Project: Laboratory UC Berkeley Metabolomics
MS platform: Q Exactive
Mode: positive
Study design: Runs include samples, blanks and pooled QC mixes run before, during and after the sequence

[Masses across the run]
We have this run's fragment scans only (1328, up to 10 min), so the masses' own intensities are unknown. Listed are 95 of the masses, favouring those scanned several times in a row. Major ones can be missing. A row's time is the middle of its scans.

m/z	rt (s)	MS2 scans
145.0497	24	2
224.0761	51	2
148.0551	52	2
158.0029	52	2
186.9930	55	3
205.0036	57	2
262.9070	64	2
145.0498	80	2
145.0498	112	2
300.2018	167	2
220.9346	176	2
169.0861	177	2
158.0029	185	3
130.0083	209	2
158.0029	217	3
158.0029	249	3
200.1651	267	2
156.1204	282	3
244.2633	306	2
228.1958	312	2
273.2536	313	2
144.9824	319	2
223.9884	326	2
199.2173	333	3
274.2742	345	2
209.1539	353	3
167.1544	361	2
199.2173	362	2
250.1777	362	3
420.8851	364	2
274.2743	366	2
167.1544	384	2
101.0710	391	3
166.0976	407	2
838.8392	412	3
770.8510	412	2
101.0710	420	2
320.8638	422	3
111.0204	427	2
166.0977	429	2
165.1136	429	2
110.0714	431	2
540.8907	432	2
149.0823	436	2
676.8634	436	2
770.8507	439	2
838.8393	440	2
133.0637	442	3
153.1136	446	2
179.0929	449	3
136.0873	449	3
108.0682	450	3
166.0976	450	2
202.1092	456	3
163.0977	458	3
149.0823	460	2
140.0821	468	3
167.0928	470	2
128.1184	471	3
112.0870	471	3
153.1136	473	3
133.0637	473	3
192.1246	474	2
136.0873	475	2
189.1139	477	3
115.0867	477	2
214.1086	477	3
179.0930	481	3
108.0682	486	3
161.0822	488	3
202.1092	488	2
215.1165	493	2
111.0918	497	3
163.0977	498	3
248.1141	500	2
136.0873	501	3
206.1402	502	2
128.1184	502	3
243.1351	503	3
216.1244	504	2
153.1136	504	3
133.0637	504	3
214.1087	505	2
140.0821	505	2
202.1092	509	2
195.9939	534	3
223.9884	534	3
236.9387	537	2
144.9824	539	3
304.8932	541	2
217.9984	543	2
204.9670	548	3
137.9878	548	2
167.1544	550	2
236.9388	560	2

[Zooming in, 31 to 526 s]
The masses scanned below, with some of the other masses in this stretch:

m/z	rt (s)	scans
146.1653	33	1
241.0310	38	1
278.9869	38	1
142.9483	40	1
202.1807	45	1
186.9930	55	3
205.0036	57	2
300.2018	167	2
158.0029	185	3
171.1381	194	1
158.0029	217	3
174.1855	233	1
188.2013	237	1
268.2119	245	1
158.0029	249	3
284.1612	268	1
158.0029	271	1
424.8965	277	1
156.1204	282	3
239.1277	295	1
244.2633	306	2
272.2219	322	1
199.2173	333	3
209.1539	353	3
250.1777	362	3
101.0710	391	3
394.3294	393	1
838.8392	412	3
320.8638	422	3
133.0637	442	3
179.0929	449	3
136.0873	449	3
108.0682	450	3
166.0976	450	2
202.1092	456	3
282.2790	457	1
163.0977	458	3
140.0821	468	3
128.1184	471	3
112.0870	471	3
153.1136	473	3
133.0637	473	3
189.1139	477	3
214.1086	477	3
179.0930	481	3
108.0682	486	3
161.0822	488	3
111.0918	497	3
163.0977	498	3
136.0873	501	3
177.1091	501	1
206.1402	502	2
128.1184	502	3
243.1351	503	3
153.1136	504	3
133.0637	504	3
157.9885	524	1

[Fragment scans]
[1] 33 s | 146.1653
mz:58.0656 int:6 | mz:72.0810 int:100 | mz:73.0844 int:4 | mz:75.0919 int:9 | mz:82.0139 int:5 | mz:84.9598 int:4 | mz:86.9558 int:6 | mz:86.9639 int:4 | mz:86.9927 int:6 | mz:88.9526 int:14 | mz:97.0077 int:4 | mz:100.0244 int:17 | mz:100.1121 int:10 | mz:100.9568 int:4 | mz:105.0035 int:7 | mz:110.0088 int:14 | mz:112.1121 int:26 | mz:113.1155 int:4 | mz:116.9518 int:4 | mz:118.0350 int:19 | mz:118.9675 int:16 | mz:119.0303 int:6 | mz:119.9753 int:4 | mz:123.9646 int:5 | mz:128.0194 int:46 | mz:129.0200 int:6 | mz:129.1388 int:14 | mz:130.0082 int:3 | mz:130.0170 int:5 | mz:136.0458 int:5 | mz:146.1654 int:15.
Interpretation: Precursor loses NH3 to 129.1388. Assigned product ions: 129.1388 C7H17N2+, 100.1121 C6H14N+, 72.0810 C4H10N+. Likely spermidine, NCCCCNCCCN (C7H19N3, [M+H]+). Some main peaks are unassigned, so the spectrum may be mixed.

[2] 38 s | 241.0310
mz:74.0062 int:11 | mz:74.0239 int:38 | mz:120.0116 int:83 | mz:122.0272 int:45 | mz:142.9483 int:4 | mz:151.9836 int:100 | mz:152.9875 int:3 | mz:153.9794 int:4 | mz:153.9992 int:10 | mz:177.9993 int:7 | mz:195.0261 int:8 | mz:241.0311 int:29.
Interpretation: Peaks explained: 153.9992 C3H8NO2S2+, 151.9836 C3H6NO2S2+, 122.0272 C3H8NO2S+, 120.0116 C3H6NO2S+, 74.0239 C2H4NO2+, 74.0062 C2H4NS+. Level 2: Cystine | C6H12N2O4S2 | [M+H]+ | NC(CSSCC(N)C(=O)O)C(=O)O. Belongs to Carboxylic acids and derivatives.

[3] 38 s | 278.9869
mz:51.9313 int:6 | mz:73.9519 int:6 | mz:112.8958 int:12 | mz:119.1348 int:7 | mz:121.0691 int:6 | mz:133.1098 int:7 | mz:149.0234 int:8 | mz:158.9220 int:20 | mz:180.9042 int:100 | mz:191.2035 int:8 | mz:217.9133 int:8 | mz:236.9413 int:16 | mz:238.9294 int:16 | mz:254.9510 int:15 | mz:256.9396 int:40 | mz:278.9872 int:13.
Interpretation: Elutes with scan 2, and together they fit one molecule, C6H12N2O4S2, as [M+H]+ there and [M+K]+ here. So this ion is probably C6H12KN2O4S2+.

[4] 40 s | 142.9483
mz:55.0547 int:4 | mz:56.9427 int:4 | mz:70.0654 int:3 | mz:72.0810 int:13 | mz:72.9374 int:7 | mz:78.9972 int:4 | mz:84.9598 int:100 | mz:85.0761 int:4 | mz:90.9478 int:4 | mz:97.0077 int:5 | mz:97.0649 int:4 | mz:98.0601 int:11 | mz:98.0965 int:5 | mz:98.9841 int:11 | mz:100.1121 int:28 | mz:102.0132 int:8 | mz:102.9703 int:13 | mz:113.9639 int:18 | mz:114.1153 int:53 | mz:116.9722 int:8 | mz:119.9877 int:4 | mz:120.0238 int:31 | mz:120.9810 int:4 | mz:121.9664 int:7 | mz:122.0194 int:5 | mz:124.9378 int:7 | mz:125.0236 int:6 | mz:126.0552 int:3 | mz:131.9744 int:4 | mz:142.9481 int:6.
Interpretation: No confident formula. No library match.

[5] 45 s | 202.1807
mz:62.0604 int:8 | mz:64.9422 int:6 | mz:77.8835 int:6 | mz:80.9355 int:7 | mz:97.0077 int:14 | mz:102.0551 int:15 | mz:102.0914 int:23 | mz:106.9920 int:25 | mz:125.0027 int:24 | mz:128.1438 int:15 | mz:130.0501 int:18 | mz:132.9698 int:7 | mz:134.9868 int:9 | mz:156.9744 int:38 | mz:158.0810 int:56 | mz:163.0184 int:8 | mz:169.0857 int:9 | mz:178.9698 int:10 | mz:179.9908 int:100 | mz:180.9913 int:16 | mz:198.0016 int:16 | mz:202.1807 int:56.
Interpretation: Best ion formula, uncertain: C11H24NO2+. A better scan would help confirm this. Some main peaks are unassigned, so the spectrum may be mixed.

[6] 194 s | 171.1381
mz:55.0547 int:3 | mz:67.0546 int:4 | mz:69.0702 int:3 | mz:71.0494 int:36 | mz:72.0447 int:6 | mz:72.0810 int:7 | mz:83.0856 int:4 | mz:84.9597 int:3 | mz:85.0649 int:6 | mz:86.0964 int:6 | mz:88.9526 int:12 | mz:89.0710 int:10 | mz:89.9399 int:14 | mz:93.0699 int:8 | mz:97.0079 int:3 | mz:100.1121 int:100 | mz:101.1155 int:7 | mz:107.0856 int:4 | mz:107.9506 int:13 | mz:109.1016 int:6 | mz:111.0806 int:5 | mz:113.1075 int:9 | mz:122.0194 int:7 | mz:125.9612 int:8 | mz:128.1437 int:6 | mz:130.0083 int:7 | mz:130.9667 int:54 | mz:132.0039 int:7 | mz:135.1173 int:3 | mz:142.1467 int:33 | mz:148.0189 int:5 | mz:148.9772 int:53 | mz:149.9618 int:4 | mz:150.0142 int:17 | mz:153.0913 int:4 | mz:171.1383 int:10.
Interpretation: Fragment formulas: 109.1016 C8H13+, 93.0699 C7H9+, 85.0649 C5H9O+, 71.0494 C4H7O+. C10H19O2+; most likely C10H18O2 as [M+H]+. No structure assigned. Some main peaks are unassigned, so the spectrum may be mixed.

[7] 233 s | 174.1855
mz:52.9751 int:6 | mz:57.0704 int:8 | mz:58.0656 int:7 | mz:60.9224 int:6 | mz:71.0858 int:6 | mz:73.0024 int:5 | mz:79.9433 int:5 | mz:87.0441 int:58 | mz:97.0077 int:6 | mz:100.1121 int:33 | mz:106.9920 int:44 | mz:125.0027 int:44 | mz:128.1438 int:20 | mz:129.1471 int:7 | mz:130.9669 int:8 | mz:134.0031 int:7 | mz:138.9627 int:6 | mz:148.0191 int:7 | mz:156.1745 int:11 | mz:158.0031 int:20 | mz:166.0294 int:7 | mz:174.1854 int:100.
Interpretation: Precursor loses H2O to 156.1745, C2H6O to 128.1438. Fragment formulas: 156.1745 C10H22N+, 128.1438 C8H18N+, 100.1121 C6H14N+, 71.0858 C5H11+, 58.0656 C3H8N+, 57.0704 C4H9+. C10H24NO+; most likely C10H23NO as [M+H]+. No structure assigned.

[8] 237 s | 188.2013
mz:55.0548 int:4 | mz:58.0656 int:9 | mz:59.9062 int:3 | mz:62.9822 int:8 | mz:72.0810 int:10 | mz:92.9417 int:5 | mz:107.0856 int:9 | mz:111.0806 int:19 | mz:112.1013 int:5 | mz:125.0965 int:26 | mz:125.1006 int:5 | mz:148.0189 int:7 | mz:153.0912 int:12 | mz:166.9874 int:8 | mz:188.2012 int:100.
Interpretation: Peaks explained: 72.0810 C4H10N+, 58.0656 C3H8N+, 55.0548 C4H7+. C11H26NO+; most likely C11H25NO as [M+H]+. No structure assigned.

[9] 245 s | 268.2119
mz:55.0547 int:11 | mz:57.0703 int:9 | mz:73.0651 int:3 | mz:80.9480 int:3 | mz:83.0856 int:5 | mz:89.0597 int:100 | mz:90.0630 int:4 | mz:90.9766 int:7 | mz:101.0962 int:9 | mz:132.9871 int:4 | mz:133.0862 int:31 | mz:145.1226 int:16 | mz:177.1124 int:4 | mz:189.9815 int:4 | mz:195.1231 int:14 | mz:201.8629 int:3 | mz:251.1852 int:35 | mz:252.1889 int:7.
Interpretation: Precursor loses NH3 to 251.1852. Fragments: 251.1852 C12H27O5+, 145.1226 C8H17O2+, 133.0862 C6H13O3+, 89.0597 C4H9O2+. Likely Tetraethyleneglycol monobutyl ether, CCCCOCCOCCOCCOCCO (C12H26O5, [M+NH4]+). Confidence 0.89. Likely class: Organooxygen compounds.
Candidates for C12H26O5 [M+NH4]+, with the chance of each:
  Tetraethyleneglycol monobutyl ether, CCCCOCCOCCOCCOCCO: 89%
  something else: 11%

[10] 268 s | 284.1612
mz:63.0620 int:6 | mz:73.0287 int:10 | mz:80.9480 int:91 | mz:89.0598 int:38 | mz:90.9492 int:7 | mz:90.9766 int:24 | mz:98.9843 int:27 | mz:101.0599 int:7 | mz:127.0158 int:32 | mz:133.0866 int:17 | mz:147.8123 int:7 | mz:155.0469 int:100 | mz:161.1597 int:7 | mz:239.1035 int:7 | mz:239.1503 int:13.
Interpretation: Fragments with one fitting formula: 133.0866 C6H13O3+, 101.0599 C5H9O2+, 89.0598 C4H9O2+, 73.0287 C3H5O2+. No confident formula. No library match.

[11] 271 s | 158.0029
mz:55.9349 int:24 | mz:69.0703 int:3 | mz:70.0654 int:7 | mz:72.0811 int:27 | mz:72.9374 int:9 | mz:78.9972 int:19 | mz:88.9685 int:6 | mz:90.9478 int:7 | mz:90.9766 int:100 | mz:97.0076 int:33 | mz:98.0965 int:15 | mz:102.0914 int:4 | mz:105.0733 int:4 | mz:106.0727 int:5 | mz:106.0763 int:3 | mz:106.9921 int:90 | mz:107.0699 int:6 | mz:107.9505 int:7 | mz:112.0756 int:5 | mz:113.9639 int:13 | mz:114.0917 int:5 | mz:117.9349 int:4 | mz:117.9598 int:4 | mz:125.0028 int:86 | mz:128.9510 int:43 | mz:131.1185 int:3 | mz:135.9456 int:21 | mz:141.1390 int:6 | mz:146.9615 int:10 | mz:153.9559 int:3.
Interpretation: No confident formula. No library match.

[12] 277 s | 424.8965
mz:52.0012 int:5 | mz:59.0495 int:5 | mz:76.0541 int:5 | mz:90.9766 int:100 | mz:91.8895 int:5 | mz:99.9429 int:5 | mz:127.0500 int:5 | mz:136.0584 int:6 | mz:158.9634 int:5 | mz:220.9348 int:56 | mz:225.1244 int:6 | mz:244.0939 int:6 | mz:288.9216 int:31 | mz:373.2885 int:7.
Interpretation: Fragments with one fitting formula: 127.0500 C5H7N2O2+, 59.0495 C3H7O+. No confident formula. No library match.

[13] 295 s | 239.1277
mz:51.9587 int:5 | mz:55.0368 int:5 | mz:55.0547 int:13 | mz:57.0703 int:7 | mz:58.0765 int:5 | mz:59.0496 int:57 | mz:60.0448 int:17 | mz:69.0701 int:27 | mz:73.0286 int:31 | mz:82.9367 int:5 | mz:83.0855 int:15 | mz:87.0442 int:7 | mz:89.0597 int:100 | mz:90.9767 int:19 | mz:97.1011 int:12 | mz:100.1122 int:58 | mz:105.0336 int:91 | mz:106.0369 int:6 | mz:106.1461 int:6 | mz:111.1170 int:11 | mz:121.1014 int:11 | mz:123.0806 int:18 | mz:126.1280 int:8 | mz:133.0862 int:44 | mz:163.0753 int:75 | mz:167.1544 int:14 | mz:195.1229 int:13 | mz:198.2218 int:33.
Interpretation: Fragments: 163.0753 C10H11O2+, 133.0862 C6H13O3+, 105.0336 C7H5O+, 89.0597 C4H9O2+, 73.0286 C3H5O2+, 59.0496 C3H7O+. C13H19O4+; most likely C13H18O4 as [M+H]+. No structure assigned. Confidence 0.89.

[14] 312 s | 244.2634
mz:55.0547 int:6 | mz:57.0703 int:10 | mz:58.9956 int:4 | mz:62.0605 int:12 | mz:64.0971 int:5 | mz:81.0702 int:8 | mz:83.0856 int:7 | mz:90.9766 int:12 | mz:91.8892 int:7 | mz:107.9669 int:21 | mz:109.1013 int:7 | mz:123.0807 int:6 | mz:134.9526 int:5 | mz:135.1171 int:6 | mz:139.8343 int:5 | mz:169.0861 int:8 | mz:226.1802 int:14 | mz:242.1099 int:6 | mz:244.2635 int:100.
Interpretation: Best ion formula, uncertain: C15H34NO+. A better scan would help confirm this.

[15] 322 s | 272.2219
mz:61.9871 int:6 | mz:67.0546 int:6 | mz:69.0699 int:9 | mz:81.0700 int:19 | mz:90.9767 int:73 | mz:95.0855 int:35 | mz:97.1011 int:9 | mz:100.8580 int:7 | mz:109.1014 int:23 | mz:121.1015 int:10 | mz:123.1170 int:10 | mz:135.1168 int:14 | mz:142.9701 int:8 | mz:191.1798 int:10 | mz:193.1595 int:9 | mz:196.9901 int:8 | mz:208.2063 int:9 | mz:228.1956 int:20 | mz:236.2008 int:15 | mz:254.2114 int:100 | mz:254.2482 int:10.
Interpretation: Precursor loses H2O to 254.2114, 2 H2O to 236.2008. Assigned product ions: 254.2114 C15H28NO2+, 228.1956 C13H26NO2+, 109.1014 C8H13+, 95.0855 C7H11+. C15H30NO3+; most likely C15H29NO3 as [M+H]+. No structure assigned. Confidence 0.78.

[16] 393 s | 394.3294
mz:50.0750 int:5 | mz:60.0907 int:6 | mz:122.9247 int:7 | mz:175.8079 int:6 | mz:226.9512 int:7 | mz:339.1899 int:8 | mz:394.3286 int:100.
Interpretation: The ion is C22H45NNaO3+. This ion alone may not settle the call.

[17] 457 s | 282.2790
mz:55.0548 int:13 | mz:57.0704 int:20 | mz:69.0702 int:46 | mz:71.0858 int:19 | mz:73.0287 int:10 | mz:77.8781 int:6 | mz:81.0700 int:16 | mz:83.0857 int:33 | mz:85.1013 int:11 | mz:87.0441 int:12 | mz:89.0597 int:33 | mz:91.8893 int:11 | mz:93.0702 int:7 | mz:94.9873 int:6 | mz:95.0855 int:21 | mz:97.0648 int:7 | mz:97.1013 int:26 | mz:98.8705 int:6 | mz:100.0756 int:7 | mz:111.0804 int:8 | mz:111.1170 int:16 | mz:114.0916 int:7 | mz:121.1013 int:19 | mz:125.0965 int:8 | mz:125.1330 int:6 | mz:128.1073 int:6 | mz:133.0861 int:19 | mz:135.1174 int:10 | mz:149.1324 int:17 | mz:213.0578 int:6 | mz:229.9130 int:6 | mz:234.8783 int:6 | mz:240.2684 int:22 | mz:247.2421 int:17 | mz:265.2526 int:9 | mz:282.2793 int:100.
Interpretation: Precursor loses NH3 to 265.2526, H2O + NH3 to 247.2421, C2H2O to 240.2684. Assigned product ions: 97.1013 C7H13+, 83.0857 C6H11+, 69.0702 C5H9+. The ion is C18H36NO+. Confidence 1.00. Likely class: Fatty Acyls.

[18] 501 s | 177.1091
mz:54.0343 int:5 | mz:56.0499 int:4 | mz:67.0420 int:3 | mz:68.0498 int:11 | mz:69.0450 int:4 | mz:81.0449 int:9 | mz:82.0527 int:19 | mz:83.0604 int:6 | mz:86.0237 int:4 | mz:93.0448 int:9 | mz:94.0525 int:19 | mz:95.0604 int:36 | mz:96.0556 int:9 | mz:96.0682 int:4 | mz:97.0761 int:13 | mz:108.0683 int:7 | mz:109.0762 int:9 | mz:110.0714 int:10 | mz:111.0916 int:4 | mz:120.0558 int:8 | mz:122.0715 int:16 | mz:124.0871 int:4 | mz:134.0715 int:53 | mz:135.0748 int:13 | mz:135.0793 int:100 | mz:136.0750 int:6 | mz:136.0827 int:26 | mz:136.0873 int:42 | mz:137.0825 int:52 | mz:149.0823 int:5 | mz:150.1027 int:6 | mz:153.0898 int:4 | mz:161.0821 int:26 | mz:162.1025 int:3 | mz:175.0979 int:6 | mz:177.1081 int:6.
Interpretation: Fragments with one fitting formula: 96.0556 C4H6N3+, 95.0604 C5H7N2+. No confident formula. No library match.

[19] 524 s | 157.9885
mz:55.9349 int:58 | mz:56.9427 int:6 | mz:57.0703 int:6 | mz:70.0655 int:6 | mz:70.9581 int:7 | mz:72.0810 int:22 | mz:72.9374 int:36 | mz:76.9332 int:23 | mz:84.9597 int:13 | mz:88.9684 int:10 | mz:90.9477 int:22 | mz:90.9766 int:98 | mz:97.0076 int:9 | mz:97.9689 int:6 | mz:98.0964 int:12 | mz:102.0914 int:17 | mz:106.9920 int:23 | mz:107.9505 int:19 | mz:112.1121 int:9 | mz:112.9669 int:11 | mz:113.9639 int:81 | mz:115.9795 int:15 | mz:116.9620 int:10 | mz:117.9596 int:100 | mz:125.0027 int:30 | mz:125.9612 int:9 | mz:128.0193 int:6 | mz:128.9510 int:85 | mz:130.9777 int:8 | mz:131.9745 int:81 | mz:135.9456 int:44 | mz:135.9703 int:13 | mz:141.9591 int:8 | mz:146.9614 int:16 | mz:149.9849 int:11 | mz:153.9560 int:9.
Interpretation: Reads as inorganic or metal-containing ion. Confidence 0.80.

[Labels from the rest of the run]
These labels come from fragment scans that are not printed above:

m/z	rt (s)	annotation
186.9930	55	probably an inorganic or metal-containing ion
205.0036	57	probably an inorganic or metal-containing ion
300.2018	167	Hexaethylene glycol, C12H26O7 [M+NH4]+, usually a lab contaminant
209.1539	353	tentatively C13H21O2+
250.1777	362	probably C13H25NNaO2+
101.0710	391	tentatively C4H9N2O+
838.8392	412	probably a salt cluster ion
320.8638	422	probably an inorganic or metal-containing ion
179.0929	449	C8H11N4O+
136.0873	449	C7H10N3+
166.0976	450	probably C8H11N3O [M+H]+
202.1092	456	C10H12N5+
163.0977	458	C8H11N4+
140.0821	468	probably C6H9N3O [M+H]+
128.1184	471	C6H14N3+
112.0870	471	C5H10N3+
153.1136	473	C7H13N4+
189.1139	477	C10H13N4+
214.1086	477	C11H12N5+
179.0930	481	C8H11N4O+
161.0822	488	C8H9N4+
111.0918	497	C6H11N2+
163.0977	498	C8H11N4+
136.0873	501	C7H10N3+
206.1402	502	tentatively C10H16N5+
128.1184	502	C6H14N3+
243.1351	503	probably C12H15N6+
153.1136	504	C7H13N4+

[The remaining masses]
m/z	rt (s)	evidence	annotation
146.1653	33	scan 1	likely spermidine, C7H19N3 [M+H]+ (the spectrum may be mixed)
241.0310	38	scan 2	putatively Cystine, C6H12N2O4S2 [M+H]+
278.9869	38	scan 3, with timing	probably [M+K]+ of the molecule that gives 241.0310 (putatively Cystine)
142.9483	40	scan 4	unassigned
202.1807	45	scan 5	tentatively C11H24NO2+ (the spectrum may be mixed)
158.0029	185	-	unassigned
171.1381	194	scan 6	probably C10H18O2 [M+H]+ (the spectrum may be mixed)
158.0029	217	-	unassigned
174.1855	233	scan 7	probably C10H23NO [M+H]+
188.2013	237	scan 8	probably C11H25NO [M+H]+
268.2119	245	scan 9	likely Tetraethyleneglycol monobutyl ether, C12H26O5 [M+NH4]+, usually a lab contaminant
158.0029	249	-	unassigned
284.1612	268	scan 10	unassigned
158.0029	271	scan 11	unassigned
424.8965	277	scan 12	unassigned
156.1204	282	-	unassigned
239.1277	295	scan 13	probably C13H18O4 [M+H]+
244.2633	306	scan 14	tentatively C15H34NO+
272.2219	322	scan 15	probably C15H29NO3 [M+H]+
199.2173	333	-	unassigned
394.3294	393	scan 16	probably C22H45NNaO3+
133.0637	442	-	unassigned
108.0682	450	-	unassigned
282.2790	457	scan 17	C18H36NO+
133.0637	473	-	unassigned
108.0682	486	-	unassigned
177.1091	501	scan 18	unassigned
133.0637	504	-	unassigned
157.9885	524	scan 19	probably an inorganic or metal-containing ion

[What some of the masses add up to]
- At 38 s, 2 masses probably come from one molecule, putatively Cystine (C6H12N2O4S2): 241.0310 [M+H]+ and 278.9869 [M+K]+.